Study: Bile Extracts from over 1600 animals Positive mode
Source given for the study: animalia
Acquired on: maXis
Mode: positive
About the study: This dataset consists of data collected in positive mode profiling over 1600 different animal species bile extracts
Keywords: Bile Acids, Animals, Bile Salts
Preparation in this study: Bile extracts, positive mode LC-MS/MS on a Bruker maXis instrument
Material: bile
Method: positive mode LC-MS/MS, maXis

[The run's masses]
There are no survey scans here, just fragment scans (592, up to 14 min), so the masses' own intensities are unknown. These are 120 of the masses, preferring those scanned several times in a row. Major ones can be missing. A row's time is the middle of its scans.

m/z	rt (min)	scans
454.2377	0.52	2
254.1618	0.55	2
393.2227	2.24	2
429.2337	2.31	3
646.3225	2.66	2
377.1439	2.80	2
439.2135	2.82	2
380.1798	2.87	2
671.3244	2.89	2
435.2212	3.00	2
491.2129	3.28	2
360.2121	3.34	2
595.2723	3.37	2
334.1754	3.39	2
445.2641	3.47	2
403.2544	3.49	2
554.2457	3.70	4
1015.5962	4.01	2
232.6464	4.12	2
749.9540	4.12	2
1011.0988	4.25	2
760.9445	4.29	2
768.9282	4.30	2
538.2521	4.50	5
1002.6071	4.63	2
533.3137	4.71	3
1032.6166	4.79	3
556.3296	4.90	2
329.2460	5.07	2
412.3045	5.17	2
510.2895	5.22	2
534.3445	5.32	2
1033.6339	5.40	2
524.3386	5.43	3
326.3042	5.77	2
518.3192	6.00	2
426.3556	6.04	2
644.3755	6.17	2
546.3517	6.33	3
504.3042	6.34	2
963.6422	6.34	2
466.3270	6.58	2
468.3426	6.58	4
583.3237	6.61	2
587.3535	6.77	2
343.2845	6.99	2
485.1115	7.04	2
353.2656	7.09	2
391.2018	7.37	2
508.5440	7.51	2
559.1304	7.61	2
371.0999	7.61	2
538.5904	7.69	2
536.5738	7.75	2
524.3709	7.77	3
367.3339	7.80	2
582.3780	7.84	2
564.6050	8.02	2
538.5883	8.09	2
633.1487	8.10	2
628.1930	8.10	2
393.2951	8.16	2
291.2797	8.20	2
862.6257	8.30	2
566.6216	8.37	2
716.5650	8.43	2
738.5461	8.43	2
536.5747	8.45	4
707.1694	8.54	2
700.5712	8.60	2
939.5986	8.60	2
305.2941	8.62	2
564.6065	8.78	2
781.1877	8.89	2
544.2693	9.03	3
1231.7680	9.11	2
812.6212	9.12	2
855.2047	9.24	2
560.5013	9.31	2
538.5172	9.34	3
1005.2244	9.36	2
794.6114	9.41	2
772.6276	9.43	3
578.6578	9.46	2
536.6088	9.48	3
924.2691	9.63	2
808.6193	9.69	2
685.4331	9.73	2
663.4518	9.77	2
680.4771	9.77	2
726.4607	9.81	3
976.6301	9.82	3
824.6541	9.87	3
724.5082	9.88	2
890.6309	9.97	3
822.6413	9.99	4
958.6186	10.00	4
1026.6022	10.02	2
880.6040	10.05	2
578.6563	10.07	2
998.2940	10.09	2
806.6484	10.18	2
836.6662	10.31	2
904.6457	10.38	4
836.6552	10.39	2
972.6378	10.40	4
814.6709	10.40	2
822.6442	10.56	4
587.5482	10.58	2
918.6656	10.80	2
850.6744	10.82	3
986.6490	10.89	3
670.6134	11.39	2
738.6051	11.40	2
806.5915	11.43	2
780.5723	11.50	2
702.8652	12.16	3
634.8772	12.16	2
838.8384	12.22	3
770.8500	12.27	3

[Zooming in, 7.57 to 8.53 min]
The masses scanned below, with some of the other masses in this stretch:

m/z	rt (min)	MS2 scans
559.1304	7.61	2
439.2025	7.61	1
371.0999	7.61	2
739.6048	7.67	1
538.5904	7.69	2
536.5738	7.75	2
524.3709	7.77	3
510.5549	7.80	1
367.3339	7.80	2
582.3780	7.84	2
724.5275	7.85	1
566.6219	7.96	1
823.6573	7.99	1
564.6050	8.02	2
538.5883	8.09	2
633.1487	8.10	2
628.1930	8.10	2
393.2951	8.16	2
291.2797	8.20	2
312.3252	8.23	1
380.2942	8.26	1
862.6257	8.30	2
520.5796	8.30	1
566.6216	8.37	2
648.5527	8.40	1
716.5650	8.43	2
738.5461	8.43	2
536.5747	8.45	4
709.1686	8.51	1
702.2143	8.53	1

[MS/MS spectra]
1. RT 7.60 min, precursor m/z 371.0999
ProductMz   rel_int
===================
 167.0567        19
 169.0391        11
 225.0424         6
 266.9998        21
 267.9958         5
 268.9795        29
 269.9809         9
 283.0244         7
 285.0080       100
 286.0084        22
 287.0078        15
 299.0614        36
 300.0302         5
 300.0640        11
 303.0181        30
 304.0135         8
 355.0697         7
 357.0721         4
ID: Reads as siloxane background ion.

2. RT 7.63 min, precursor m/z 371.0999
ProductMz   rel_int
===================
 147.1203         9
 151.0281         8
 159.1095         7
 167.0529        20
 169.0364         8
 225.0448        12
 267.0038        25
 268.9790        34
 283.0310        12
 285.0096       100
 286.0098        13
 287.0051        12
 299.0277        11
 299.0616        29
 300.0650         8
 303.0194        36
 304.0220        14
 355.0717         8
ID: Reads as siloxane background ion.

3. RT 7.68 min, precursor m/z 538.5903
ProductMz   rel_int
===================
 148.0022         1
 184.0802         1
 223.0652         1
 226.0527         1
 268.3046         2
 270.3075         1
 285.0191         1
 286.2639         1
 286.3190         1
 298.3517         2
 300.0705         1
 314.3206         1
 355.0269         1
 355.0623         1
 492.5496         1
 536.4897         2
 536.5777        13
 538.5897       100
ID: Best ion formula, uncertain: C36H76NO+.

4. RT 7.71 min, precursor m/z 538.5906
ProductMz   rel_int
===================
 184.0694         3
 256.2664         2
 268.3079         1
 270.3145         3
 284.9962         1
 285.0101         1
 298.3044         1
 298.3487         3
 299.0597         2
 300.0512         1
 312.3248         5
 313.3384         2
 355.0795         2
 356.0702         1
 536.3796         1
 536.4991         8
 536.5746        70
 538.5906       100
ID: Best ion formula, uncertain: C36H76NO+. A better scan would help confirm this.

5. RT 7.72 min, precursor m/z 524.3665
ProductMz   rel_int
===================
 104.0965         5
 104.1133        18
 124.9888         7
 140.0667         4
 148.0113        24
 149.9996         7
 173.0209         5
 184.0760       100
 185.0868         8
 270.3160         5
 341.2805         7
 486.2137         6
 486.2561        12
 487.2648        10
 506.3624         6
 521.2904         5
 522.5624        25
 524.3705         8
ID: The ion is C26H55NO7P+. A better scan would help confirm this.
Peak assignments: 173.0209: C3H10O6P+ | 184.0760: C12H10NO+ | 270.3160: C18H40N+ | 506.3624: C26H53NO6P+ (H2O lost) | 524.3705: precursor

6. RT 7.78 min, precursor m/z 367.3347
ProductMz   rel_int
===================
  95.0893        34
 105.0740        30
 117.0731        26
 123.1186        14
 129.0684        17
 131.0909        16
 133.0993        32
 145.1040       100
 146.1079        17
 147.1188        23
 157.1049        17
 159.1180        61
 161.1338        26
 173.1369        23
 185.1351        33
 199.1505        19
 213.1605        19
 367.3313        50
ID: Best ion formula, uncertain: C27H43+. Much of the strong signal is not assigned to this ion.

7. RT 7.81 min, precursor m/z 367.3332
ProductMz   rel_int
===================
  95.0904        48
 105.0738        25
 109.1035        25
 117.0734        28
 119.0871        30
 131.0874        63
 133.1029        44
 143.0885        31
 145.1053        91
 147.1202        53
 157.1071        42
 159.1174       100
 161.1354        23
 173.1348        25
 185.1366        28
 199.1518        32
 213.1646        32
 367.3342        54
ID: Best ion formula, uncertain: C27H43+. Much of the strong signal is not assigned to this ion.

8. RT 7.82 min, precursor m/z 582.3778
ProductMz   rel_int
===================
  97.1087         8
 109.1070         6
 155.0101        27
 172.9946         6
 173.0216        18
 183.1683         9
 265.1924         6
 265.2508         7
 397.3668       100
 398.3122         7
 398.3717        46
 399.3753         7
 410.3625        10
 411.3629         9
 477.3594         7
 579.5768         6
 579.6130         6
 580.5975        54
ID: Tentatively the lipid LPS 22:0 (C28H56NO9P, [M+H]+).
Peak assignments: 155.0101: C3H8O5P+ | 173.0216: C3H10O6P+ | 265.1924: C13H30O3P+ | 265.2508: C18H33O+ | 397.3668: C25H49O3+ | 410.3625: C25H48NO3+

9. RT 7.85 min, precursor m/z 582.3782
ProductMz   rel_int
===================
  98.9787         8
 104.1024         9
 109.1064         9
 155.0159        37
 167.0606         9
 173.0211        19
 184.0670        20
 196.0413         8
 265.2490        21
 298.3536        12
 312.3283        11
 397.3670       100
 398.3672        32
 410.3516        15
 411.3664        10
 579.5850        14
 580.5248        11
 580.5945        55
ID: Tentatively the lipid LPS 22:0 (C28H56NO9P, [M+H]+).

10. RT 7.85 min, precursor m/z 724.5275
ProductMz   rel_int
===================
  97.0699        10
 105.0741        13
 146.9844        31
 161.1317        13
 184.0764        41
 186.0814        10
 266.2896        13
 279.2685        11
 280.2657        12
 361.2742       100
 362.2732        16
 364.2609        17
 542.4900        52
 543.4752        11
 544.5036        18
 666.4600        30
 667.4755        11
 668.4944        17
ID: Best ion formula, uncertain: C41H75NO7P+.
Peak assignments: 146.9844: C4H4O4P+ | 161.1317: C12H17+ | 184.0764: C12H10NO+ | 279.2685: C19H35O+ | 280.2657: C18H34NO+ | 361.2742: C23H37O3+ | 543.4752: C36H63O3+ | 667.4755: C38H68O7P+ (C3H7N lost)

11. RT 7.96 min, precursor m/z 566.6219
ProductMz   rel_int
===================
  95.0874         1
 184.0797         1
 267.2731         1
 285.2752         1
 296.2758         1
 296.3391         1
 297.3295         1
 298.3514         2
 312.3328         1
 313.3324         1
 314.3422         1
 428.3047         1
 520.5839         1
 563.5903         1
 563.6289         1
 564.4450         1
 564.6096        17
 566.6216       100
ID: Tentative formulas, best first: C38H80NO+ 0.19.

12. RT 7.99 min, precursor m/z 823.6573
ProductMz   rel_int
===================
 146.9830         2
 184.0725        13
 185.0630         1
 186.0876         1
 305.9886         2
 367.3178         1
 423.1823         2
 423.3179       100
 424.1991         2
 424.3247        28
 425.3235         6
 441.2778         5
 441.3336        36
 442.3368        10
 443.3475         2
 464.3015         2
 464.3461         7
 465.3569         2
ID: The ion is C54H88NaO4+. Much of the strong signal is not assigned to this ion.

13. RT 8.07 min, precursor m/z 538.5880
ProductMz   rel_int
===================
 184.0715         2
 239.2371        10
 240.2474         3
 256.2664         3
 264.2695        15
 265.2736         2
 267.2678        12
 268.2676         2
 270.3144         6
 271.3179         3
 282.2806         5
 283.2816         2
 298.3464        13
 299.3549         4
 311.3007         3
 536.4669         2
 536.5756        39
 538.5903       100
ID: Tentative formulas, best first: C36H76NO+ 0.52. The first would be C36H75NO as [M+H]+. If C36H76NO+: fragments: 298.3464 C20H44N+, 270.3144 C18H40N+, 267.2678 C18H35O+, 239.2371 C16H31O+.

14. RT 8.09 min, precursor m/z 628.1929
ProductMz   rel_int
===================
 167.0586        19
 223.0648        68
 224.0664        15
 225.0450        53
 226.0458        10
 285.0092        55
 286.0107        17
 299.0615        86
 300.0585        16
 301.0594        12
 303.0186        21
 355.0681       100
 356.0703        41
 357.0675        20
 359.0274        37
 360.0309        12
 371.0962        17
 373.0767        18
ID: Reads as siloxane background ion.

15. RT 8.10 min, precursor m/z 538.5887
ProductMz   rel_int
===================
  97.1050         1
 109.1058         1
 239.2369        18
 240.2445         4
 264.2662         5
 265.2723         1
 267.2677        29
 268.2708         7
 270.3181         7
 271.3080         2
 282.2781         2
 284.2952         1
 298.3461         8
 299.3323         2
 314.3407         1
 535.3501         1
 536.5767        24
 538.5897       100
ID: Tentative formulas, best first: C36H76NO+ 0.57. The first would be C36H75NO as [M+H]+. If C36H76NO+: assigned ions: 314.3407 C20H44NO+, 299.3323 C20H43O+, 298.3461 C20H44N+, 284.2952 C18H38NO+, 267.2677 C18H35O+, 239.2369 C16H31O+.

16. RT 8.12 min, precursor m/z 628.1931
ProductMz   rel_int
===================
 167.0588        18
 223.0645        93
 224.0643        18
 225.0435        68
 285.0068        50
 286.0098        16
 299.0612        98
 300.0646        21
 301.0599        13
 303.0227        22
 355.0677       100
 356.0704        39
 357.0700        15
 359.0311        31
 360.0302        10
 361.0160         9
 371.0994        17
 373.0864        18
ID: Reads as siloxane background ion.

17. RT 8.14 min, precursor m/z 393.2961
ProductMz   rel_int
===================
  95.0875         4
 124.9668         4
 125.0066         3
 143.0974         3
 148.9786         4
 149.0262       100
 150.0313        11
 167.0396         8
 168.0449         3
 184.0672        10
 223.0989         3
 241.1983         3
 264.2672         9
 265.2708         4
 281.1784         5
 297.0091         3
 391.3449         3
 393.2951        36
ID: Best ion formula, uncertain: C22H42NaO4+. A better scan would help confirm this. Much of the strong signal is not assigned to this ion.

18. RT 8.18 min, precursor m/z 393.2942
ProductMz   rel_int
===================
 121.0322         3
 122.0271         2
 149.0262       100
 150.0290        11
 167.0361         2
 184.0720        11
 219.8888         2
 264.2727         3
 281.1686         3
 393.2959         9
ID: Best ion formula, uncertain: C22H42NaO4+. A better scan would help confirm this. Much of the strong signal is not assigned to this ion.

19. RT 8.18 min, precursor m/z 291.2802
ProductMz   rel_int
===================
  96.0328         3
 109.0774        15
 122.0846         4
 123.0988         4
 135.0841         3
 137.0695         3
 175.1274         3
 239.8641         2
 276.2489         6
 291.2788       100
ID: Best ion formula, uncertain: C19H35N2+. A better scan would help confirm this.

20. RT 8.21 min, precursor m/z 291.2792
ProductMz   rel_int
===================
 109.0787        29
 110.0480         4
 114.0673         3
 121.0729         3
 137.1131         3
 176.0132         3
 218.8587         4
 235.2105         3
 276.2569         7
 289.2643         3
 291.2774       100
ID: Best ion formula, uncertain: C19H35N2+. A better scan would help confirm this.

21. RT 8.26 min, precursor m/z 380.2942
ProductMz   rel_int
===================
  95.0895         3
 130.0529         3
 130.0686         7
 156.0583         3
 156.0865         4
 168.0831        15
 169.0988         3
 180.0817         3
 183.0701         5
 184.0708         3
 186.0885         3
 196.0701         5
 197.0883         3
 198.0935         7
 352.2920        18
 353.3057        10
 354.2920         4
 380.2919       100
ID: No confident match or formula.

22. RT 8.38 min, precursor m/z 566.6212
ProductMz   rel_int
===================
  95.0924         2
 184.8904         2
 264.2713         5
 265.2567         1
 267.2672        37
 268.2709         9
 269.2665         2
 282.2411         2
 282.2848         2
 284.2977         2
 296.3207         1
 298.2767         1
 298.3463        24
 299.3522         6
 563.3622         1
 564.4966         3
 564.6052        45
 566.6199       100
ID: Tentative formulas, best first: C38H80NO+ 0.59. The first would be C38H79NO as [M+H]+. If C38H80NO+: peaks explained: 298.3463 C20H44N+, 267.2672 C18H35O+.

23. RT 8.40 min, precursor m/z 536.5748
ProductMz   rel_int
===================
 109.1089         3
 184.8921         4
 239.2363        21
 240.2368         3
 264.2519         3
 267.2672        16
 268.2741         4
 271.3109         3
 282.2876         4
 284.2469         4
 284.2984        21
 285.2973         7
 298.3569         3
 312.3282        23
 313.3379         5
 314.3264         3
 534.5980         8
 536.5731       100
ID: Best ion formula, uncertain: C36H74NO+.

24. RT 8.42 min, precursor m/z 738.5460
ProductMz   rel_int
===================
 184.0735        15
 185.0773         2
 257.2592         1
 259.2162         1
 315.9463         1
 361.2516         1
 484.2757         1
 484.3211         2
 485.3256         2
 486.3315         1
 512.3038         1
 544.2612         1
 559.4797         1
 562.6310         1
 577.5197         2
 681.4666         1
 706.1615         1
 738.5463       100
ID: Tentatively the lipid PC O-34:5 (C42H76NO7P, [M+H]+). A better scan would help confirm this.
Peak assignments: 184.0735: C5H15NO4P+ | 484.3211: C26H47NO5P+ | 486.3315: C26H49NO5P+ | 577.5197: C37H69O4+ | 738.5463: precursor

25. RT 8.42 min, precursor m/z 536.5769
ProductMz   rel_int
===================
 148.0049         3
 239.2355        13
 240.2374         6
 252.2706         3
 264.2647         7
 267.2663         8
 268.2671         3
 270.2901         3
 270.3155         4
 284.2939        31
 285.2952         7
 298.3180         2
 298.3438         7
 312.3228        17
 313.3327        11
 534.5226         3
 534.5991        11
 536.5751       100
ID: Best ion formula, uncertain: C36H74NO+. A better scan would help confirm this.
Ranked candidates for C36H73NO [M+H]+: 0.05 N-octadecyloctadecanamide, CCCCCCCCCCCCCCCCCCNC(=O)CCCCCCCCCCCCCCCCC | 0.03 16-methyl-N-(16-methylheptadecyl)heptadecanamide, CC(C)CCCCCCCCCCCCCCCNC(=O)CCCCCCCCCCCCCCC(C)C | 0.03 N-hexadecylicosanamide, CCCCCCCCCCCCCCCCCCCC(=O)NCCCCCCCCCCCCCCCC | 0.89 something else
Peak assignments: 239.2355: C16H31O+ | 252.2706: C17H34N+ | 267.2663: C18H35O+ | 270.3155: C18H40N+ | 284.2939: C18H38NO+ | 536.5751: precursor

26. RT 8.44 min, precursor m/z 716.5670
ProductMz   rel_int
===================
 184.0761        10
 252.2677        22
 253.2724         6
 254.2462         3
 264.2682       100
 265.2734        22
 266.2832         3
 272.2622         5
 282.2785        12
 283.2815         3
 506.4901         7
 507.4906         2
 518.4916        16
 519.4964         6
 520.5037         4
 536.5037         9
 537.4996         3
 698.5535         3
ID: Likely the lipid HexCer 34:1;O3 (C40H77NO9, [M+H]+).
Peak assignments: 184.0761: C12H10NO+ | 252.2677: C17H34N+ | 264.2682: C18H34N+ | 282.2785: C18H36NO+ | 506.4901: C33H64NO2+ | 518.4916: C34H64NO2+ | 536.5037: C34H66NO3+

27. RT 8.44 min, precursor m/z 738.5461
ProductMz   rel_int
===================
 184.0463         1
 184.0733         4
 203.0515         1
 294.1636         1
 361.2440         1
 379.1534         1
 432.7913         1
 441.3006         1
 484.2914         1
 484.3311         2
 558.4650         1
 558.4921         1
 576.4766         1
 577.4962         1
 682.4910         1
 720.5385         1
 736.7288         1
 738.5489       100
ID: Comes out with scan 26, and together they fit one molecule, C40H77NO9, as [M+H]+ there and [M+Na]+ here. Without that clue: Tentatively the lipid PC O-34:5 (C42H76NO7P, [M+H]+). A better scan would help confirm this.
Peak assignments: 184.0733: C5H15NO4P+ | 720.5385: C42H75NO6P+ (H2O lost) | 738.5489: precursor

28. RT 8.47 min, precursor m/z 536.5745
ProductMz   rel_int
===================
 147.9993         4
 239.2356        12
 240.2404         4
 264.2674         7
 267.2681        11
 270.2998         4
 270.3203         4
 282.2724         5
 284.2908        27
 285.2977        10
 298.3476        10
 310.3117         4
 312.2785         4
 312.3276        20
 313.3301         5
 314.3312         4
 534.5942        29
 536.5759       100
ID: Best ion formula, uncertain: C36H74NO+. A better scan would help confirm this.

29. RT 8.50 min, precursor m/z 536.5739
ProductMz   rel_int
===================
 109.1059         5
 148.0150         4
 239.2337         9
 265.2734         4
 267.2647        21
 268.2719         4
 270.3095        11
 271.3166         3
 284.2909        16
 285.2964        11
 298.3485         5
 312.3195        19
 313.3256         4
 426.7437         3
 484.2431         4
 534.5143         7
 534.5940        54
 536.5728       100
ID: Best ion formula, uncertain: C36H74NO+. A better scan would help confirm this. Much of the strong signal is not assigned to this ion.

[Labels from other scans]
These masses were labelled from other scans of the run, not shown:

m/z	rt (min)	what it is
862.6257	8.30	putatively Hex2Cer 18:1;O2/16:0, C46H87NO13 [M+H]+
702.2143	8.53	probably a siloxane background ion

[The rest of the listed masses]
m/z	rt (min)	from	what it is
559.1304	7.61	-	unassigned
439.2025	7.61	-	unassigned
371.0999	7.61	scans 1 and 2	probably a siloxane background ion
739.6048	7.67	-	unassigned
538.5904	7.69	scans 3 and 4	tentatively C36H76NO+
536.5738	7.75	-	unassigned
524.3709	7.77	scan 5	probably C26H55NO7P+
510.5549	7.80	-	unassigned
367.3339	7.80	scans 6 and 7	tentatively C27H43+ (the spectrum may be mixed)
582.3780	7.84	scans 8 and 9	tentatively LPS 22:0, C28H56NO9P [M+H]+
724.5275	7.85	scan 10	tentatively C41H75NO7P+
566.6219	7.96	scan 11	unassigned
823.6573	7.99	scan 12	probably C54H88NaO4+ (the spectrum may be mixed)
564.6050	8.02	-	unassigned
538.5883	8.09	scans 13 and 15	unassigned
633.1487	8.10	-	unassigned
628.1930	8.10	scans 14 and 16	probably a siloxane background ion
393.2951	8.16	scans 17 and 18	tentatively C22H42NaO4+ (the spectrum may be mixed)
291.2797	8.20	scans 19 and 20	tentatively C19H35N2+
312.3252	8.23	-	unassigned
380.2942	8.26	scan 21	unassigned
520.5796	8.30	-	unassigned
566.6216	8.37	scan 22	unassigned
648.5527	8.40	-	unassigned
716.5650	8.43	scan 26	likely HexCer 34:1;O3, C40H77NO9 [M+H]+
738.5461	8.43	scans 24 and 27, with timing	tentatively PC O-34:5, C42H76NO7P [M+H]+, though it may just be [M+Na]+ of the molecule that gives 716.5650 (likely HexCer 34:1;O3)
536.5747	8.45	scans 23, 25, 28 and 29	tentatively C36H74NO+
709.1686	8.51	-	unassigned